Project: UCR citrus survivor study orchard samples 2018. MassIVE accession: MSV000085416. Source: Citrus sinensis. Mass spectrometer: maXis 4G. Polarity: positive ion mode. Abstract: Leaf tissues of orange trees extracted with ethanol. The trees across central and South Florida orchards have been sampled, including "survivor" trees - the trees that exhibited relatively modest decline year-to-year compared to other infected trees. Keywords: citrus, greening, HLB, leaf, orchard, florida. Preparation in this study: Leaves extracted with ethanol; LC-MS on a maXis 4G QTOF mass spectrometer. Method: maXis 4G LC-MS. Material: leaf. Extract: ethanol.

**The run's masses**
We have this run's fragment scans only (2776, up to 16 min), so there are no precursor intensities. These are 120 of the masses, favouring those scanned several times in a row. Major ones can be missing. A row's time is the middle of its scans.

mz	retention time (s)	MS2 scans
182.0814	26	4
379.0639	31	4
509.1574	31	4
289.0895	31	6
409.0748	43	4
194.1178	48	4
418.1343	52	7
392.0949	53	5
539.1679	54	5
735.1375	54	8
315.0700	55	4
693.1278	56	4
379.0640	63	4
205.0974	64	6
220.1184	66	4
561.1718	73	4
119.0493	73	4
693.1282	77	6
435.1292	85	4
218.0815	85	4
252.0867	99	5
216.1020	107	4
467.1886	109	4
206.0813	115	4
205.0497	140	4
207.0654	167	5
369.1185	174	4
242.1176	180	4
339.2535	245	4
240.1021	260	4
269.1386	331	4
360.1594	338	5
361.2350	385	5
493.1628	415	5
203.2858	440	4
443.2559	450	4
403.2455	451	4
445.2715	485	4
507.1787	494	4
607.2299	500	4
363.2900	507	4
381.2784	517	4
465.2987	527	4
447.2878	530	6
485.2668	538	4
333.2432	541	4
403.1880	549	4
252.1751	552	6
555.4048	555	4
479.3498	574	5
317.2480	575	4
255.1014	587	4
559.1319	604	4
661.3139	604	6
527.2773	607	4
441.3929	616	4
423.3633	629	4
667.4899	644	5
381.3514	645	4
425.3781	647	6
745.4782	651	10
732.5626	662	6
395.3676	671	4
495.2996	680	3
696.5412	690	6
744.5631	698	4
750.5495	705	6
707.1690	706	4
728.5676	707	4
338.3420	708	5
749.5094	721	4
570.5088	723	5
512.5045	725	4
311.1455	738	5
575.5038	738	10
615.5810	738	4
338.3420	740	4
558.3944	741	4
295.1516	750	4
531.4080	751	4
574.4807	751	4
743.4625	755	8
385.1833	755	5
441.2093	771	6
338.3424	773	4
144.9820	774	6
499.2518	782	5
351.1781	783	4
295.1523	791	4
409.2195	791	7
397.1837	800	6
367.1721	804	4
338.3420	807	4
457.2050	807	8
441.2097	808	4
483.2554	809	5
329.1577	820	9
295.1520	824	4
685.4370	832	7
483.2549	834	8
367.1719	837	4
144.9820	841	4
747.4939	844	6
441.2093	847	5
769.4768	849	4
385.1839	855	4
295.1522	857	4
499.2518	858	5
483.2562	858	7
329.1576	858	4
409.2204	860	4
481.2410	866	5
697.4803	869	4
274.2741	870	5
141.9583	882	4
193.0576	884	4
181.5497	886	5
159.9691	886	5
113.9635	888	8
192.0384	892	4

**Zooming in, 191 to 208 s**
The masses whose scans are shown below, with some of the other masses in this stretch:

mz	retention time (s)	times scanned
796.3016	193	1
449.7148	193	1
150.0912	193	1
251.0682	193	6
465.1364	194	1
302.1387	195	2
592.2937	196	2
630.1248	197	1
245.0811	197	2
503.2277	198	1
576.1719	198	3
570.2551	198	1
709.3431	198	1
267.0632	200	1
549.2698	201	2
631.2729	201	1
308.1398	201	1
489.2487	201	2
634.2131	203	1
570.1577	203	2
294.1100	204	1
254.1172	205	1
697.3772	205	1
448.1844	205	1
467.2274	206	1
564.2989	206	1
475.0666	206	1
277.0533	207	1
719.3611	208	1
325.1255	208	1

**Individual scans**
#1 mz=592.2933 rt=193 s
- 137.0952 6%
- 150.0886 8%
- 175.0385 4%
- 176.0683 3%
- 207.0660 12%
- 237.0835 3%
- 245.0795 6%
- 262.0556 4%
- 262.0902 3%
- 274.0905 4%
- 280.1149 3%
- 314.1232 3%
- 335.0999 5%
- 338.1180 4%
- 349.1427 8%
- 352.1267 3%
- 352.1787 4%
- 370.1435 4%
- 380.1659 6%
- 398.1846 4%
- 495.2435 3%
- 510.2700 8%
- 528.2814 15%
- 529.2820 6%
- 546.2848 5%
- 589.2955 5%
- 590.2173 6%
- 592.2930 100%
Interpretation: Losses from the precursor: CH2O2 to 546.2848. No formula scored well. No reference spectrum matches.

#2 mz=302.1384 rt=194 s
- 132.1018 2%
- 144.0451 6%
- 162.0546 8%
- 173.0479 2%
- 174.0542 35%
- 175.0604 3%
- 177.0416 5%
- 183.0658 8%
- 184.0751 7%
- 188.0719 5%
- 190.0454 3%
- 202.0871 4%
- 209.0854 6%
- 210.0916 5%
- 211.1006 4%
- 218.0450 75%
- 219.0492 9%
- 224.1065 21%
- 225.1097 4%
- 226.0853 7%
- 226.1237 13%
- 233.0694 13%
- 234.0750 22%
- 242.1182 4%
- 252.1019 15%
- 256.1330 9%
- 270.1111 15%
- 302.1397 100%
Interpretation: Likely formula C17H19NO4 ([M+H]+, ion C17H20NO4+). Confidence 0.97.
Fragment ions: 302.1397 = C17H20NO4+ precursor | 270.1111 = C16H16NO3+ (CH4O lost) | 256.1330 = C16H18NO2+ (CH2O2 lost) | 252.1019 = C16H14NO2+ | 242.1182 = C15H16NO2+ (C2H4O2 lost) | 234.0750 = C12H12NO4+ (C5H8 lost) | 226.0853 = C14H12NO2+ (C3H8O2 lost) | 224.1065 = C15H14NO+ (C2H6O3 lost) | 218.0450 = C11H8NO4+ (C6H12 lost) | 210.0916 = C14H12NO+ (C3H8O3 lost) | 184.0751 = C12H10NO+ | 183.0658 = C9H11O4+ | 174.0542 = C10H8NO2+ | 162.0546 = C9H8NO2+ | 144.0451 = C9H6NO+

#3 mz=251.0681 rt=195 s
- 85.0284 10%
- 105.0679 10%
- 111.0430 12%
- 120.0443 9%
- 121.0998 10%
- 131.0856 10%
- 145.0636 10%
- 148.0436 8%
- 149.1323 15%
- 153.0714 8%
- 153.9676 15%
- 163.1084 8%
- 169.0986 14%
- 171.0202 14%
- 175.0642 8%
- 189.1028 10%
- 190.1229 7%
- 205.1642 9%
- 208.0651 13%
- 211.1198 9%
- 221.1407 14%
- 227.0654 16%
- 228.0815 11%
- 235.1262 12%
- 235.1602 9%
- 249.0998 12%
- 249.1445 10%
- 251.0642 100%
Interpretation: Small ions: 131.0856 C10H11+, 85.0284 C4H5O2+. No formula scored well. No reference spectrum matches.

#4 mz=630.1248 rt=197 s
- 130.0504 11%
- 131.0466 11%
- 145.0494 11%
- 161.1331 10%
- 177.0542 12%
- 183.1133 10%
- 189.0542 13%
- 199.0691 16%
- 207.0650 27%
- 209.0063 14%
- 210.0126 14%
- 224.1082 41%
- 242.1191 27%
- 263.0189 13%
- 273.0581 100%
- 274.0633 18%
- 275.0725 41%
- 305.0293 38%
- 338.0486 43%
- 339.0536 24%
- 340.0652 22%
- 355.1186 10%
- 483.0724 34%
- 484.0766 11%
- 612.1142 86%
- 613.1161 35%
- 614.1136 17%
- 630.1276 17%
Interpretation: Losses from the precursor: H2O to 612.1142. Small ions: 161.1331 C12H17+, 130.0504 C5H8NO3+. Candidate ion formulas, none certain: C21H26F2N3O17+, score 0.50. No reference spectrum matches.

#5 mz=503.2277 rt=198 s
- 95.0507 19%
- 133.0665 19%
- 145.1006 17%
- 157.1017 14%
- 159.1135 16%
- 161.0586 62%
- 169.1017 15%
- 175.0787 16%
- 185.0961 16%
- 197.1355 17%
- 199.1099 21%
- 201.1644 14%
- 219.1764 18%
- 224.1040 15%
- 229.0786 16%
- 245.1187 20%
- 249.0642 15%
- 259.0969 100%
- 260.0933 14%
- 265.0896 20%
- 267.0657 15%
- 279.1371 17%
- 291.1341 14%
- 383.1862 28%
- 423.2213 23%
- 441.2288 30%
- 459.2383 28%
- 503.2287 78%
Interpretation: Best ion formula, uncertain: C27H35O9+. This scan alone may not settle the call.

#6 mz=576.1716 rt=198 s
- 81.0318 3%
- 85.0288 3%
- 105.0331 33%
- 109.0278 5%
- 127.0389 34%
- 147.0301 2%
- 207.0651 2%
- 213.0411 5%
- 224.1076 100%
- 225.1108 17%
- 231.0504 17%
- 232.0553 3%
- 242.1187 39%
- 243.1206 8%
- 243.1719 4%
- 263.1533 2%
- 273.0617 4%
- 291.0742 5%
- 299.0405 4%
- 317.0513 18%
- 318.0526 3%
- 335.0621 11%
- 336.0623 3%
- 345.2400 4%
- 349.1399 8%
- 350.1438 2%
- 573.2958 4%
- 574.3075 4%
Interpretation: Likely formula C27H29NO13 ([M+H]+, ion C27H30NO13+). Confidence 0.86.
Fragment ions: 335.0621 = C12H15O11+ | 317.0513 = C12H13O10+ | 299.0405 = C12H11O9+ | 231.0504 = C9H11O7+ | 224.1076 = C15H14NO+ | 127.0389 = C6H7O3+ | 109.0278 = C6H5O2+ | 105.0331 = C7H5O+

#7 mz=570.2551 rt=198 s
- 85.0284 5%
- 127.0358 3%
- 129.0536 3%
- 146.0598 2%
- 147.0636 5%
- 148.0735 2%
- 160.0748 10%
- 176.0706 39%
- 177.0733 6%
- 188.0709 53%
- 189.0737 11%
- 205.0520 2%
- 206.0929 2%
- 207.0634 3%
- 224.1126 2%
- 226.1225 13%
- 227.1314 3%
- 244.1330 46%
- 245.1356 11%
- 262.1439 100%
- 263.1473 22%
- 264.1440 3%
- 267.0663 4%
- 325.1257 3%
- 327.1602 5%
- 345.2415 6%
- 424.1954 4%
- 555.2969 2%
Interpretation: Likely formula C27H39NO12 ([M+H]+, ion C27H40NO12+). Confidence 0.95.
Fragment ions: 424.1954 = C21H30NO8+ | 345.2415 = C22H33O3+ | 327.1602 = C20H23O4+ | 262.1439 = C15H20NO3+ | 244.1330 = C15H18NO2+ | 226.1225 = C15H16NO+ | 188.0709 = C11H10NO2+ | 176.0706 = C10H10NO2+ | 160.0748 = C10H10NO+ | 85.0284 = C4H5O2+

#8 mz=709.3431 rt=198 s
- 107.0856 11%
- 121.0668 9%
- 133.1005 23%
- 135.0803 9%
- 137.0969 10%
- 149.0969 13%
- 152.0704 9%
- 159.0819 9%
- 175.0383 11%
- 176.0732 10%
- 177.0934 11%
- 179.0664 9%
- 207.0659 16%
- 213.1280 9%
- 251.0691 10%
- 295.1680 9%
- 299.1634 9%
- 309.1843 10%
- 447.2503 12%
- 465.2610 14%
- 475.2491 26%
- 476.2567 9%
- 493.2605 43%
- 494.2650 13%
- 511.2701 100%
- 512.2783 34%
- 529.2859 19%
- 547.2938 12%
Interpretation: Ion formula C36H53O14+; adduct and structure open. Confidence 0.93.
Fragment ions: 529.2859 = C23H45O13+ | 512.2783 = C30H40O7+• | 511.2701 = C30H39O7+ | 465.2610 = C29H37O5+ | 309.1843 = C21H25O2+ | 299.1634 = C19H23O3+ | 295.1680 = C20H23O2+ | 251.0691 = C16H11O3+ | 213.1280 = C15H17O+ | 207.0659 = C11H11O4+ | 175.0383 = C10H7O3+ | 149.0969 = C10H13O+ | 137.0969 = C9H13O+ | 135.0803 = C9H11O+ | 133.1005 = C10H13+ | 107.0856 = C8H11+

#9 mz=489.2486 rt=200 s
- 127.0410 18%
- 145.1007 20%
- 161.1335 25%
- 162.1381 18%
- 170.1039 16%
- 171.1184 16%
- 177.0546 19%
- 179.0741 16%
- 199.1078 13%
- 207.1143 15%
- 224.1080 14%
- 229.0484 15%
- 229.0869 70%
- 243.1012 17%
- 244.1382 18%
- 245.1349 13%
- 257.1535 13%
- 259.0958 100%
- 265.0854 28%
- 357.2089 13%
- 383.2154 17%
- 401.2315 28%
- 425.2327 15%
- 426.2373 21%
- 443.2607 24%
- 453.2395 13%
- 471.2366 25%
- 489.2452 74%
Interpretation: Losses from the precursor: H2O to 471.2366, CH2O2 + H2O to 425.2327. Small ions: 145.1007 C11H13+. No formula scored well. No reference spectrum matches.

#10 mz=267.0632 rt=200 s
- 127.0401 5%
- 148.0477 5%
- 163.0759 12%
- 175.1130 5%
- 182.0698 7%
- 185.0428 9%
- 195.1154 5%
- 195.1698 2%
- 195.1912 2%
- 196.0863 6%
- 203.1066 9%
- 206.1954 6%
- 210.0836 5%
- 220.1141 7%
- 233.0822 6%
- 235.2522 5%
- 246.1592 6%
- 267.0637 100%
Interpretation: Ion formula C14H12NaO4+; adduct and structure open. This ion alone may not settle the call.

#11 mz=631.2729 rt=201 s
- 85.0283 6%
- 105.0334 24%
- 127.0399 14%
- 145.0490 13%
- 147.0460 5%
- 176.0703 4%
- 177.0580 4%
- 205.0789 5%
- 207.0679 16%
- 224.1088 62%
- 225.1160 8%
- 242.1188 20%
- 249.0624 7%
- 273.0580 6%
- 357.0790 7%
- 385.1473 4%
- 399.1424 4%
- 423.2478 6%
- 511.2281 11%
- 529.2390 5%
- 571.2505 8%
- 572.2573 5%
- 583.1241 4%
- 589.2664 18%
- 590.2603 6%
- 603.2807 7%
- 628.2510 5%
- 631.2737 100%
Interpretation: Best ion formula, uncertain: C31H44NaO12+. This ion alone may not settle the call.

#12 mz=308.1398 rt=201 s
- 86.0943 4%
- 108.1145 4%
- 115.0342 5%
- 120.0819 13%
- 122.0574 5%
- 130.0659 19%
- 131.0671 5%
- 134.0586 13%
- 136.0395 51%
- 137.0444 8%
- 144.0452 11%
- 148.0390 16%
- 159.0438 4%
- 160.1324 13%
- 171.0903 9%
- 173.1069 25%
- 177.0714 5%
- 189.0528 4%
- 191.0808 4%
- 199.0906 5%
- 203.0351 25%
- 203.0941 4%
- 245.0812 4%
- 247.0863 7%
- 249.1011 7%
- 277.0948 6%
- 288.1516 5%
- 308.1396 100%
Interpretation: Best ion formula, uncertain: C18H18N3O2+. This scan alone may not settle the call. Confidence 0.69.
Fragment ions: 308.1396 = C18H18N3O2+ precursor | 249.1011 = C16H13N2O+ (C2H5NO lost) | 247.0863 = C16H11N2O+ (C2H7NO lost) | 191.0808 = C10H11N2O2+ | 173.1069 = C11H13N2+ | 159.0438 = C10H7O2+ | 148.0390 = C8H6NO2+ | 144.0452 = C9H6NO+ | 136.0395 = C7H6NO2+ | 130.0659 = C9H8N+

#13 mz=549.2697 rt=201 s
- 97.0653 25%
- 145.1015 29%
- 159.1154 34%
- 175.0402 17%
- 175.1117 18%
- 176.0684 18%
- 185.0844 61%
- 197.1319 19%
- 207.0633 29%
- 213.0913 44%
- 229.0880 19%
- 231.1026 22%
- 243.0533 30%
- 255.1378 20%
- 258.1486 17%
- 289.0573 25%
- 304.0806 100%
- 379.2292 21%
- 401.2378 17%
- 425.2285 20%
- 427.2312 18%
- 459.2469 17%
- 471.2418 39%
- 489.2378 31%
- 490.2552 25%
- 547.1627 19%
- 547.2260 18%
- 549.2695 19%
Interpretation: Ion formula C29H41O10+; adduct and structure open. This scan alone may not settle the call.

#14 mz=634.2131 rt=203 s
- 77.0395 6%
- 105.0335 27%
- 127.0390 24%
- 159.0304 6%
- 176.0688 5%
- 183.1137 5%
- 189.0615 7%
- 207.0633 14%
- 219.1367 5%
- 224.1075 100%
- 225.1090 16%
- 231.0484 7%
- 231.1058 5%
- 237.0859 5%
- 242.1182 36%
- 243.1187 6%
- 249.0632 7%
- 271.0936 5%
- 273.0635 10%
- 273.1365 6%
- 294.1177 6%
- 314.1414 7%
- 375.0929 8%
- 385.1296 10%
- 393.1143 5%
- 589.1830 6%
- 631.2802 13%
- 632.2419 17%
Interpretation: Best ion formula, uncertain: C30H36NO14+. Confidence 0.60.
Fragment ions: 385.1296 = C21H21O7+ | 375.0929 = C15H19O11+ | 294.1177 = C11H20NO8+ | 273.0635 = C14H11NO5+• | 242.1182 = C15H16NO2+ | 231.0484 = C9H11O7+ | 224.1075 = C15H14NO+ | 219.1367 = C14H19O2+ | 127.0390 = C6H7O3+ | 105.0335 = C7H5O+

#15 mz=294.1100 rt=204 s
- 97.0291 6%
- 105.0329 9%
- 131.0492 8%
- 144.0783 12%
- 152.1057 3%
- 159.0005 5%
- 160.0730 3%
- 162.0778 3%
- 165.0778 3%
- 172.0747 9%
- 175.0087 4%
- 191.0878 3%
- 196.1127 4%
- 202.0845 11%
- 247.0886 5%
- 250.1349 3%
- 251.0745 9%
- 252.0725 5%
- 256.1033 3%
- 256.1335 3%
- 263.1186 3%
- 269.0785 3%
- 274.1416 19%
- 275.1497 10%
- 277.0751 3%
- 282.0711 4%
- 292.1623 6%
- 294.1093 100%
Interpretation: Best ion formula, uncertain: C16H17NNaO3+. This scan alone may not settle the call.

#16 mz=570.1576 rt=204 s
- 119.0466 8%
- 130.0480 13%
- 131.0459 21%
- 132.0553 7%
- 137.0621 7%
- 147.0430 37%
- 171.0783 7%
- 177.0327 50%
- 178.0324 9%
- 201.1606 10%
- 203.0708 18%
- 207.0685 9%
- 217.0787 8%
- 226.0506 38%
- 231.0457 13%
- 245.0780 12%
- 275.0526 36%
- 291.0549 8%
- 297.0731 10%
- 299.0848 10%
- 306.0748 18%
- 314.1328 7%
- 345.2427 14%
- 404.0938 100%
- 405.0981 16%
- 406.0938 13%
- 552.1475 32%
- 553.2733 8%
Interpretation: Losses from the precursor: H2O to 552.1475. Candidate ion formulas, none certain: C26H29NNaO12+, score 0.79; C27H33NNaO7S2+, score 0.15. The first would be C26H29NO12 as [M+Na]+. Assuming C26H29NNaO12+: assigned product ions: 552.1475 C26H27NNaO11+, 406.0938 C13H21NNaO12+, 404.0938 C17H19NNaO9+, 297.0731 C15H14NaO5+, 291.0549 C7H15O12+, 275.0526 C12H12NaO6+, 245.0780 C12H14NaO4+, 226.0506 C13H8NO3+, 203.0708 C12H11O3+, 178.0324 C3H9NNaO6+, 171.0783 C10H12NaO+, 147.0430 C9H7O2+, 131.0459 C7H8NaO+, 130.0480 C3H9NNaO3+, 119.0466 C6H8NaO+. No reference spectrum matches.

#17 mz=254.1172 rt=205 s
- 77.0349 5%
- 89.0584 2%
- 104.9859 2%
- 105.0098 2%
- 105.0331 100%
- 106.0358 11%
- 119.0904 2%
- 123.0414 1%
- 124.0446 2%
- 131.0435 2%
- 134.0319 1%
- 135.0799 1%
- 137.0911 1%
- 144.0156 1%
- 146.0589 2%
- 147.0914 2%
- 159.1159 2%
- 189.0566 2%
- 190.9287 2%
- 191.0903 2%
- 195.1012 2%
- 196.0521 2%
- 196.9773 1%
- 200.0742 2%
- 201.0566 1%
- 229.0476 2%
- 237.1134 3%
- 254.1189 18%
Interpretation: Best ion formula, uncertain: C16H16NO2+. This scan alone may not settle the call. Confidence 0.89.
Fragment ions: 254.1189 = C16H16NO2+ precursor | 105.0331 = C7H5O+

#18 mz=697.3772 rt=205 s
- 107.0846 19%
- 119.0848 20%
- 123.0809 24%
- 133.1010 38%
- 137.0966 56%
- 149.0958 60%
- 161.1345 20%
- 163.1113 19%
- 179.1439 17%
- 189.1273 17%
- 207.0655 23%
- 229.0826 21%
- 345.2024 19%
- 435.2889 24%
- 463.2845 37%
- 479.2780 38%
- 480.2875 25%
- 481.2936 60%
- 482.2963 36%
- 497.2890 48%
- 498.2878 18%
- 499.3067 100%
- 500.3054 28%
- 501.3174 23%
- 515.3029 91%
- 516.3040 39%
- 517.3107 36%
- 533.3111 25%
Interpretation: Losses from the precursor: C6H12O6 to 517.3107. Small ions: 137.0966 C9H13O+, 133.1010 C10H13+, 123.0809 C8H11O+, 119.0848 C9H11+, 107.0846 C8H11+. No formula scored well. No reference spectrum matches.

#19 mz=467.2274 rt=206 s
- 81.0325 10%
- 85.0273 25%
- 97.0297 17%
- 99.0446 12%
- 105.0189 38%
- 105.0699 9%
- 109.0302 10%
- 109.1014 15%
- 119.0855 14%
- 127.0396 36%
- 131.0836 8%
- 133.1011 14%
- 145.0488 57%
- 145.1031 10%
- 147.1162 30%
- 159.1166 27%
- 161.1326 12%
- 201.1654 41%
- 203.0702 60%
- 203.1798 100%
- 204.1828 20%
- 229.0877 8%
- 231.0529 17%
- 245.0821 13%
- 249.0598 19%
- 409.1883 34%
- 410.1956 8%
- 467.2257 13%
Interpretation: Best ion formula, uncertain: C24H35O9+. Confidence 0.79.
Fragment ions: 467.2257 = C24H35O9+ precursor | 249.0598 = C9H13O8+ | 203.1798 = C15H23+ | 203.0702 = C12H11O3+ | 161.1326 = C12H17+ | 159.1166 = C12H15+ | 147.1162 = C11H15+ | 145.0488 = C6H9O4+ | 133.1011 = C10H13+ | 127.0396 = C6H7O3+ | 119.0855 = C9H11+ | 109.1014 = C8H13+ | 105.0699 = C8H9+ | 105.0189 = C3H5O4+ | 99.0446 = C5H7O2+ | 85.0273 = C4H5O2+ | 81.0325 = C5H5O+

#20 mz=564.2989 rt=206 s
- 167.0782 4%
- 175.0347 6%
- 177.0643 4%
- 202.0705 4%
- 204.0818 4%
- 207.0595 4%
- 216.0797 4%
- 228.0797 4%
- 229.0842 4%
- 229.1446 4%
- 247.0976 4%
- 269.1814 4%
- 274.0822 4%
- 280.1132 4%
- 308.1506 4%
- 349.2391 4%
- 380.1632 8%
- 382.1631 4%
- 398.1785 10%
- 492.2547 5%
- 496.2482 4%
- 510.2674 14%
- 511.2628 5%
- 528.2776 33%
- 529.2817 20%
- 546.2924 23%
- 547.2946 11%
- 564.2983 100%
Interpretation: Losses from the precursor: 2 H2O to 528.2776, 3 H2O to 510.2674. No formula scored well. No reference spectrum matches.

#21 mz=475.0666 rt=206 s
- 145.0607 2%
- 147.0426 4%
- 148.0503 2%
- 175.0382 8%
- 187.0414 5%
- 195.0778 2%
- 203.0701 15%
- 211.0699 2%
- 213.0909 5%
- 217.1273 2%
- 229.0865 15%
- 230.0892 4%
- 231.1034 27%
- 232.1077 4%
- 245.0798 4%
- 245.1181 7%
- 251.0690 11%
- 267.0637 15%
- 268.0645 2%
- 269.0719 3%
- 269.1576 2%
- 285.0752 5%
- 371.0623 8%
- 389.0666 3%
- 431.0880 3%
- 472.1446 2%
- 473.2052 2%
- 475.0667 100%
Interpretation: Losses from the precursor: C3H2O3 to 389.0666. Small ions: 145.0607 C5H9N2O3+. No formula scored well. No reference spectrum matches.

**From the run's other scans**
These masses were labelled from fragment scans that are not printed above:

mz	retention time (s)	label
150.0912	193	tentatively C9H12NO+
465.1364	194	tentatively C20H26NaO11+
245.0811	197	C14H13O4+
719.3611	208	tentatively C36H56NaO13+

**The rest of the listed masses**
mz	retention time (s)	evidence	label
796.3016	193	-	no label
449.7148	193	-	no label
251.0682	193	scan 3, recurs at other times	no label (perhaps background, or a peak's tail)
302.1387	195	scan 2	probably C17H19NO4 [M+H]+
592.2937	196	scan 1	no label
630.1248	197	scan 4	no label
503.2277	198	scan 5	tentatively C27H35O9+
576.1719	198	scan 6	probably C27H29NO13 [M+H]+
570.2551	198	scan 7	probably C27H39NO12 [M+H]+
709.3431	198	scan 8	C36H53O14+
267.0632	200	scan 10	probably C14H12NaO4+
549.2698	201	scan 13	probably C29H41O10+
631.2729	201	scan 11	tentatively C31H44NaO12+
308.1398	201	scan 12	tentatively C18H18N3O2+
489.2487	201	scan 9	no label
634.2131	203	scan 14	tentatively C30H36NO14+
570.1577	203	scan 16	no label
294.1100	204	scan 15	tentatively C16H17NNaO3+
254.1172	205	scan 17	tentatively C16H16NO2+
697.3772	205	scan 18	no label
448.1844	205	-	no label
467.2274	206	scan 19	tentatively C24H35O9+
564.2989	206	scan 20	no label
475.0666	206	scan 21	no label
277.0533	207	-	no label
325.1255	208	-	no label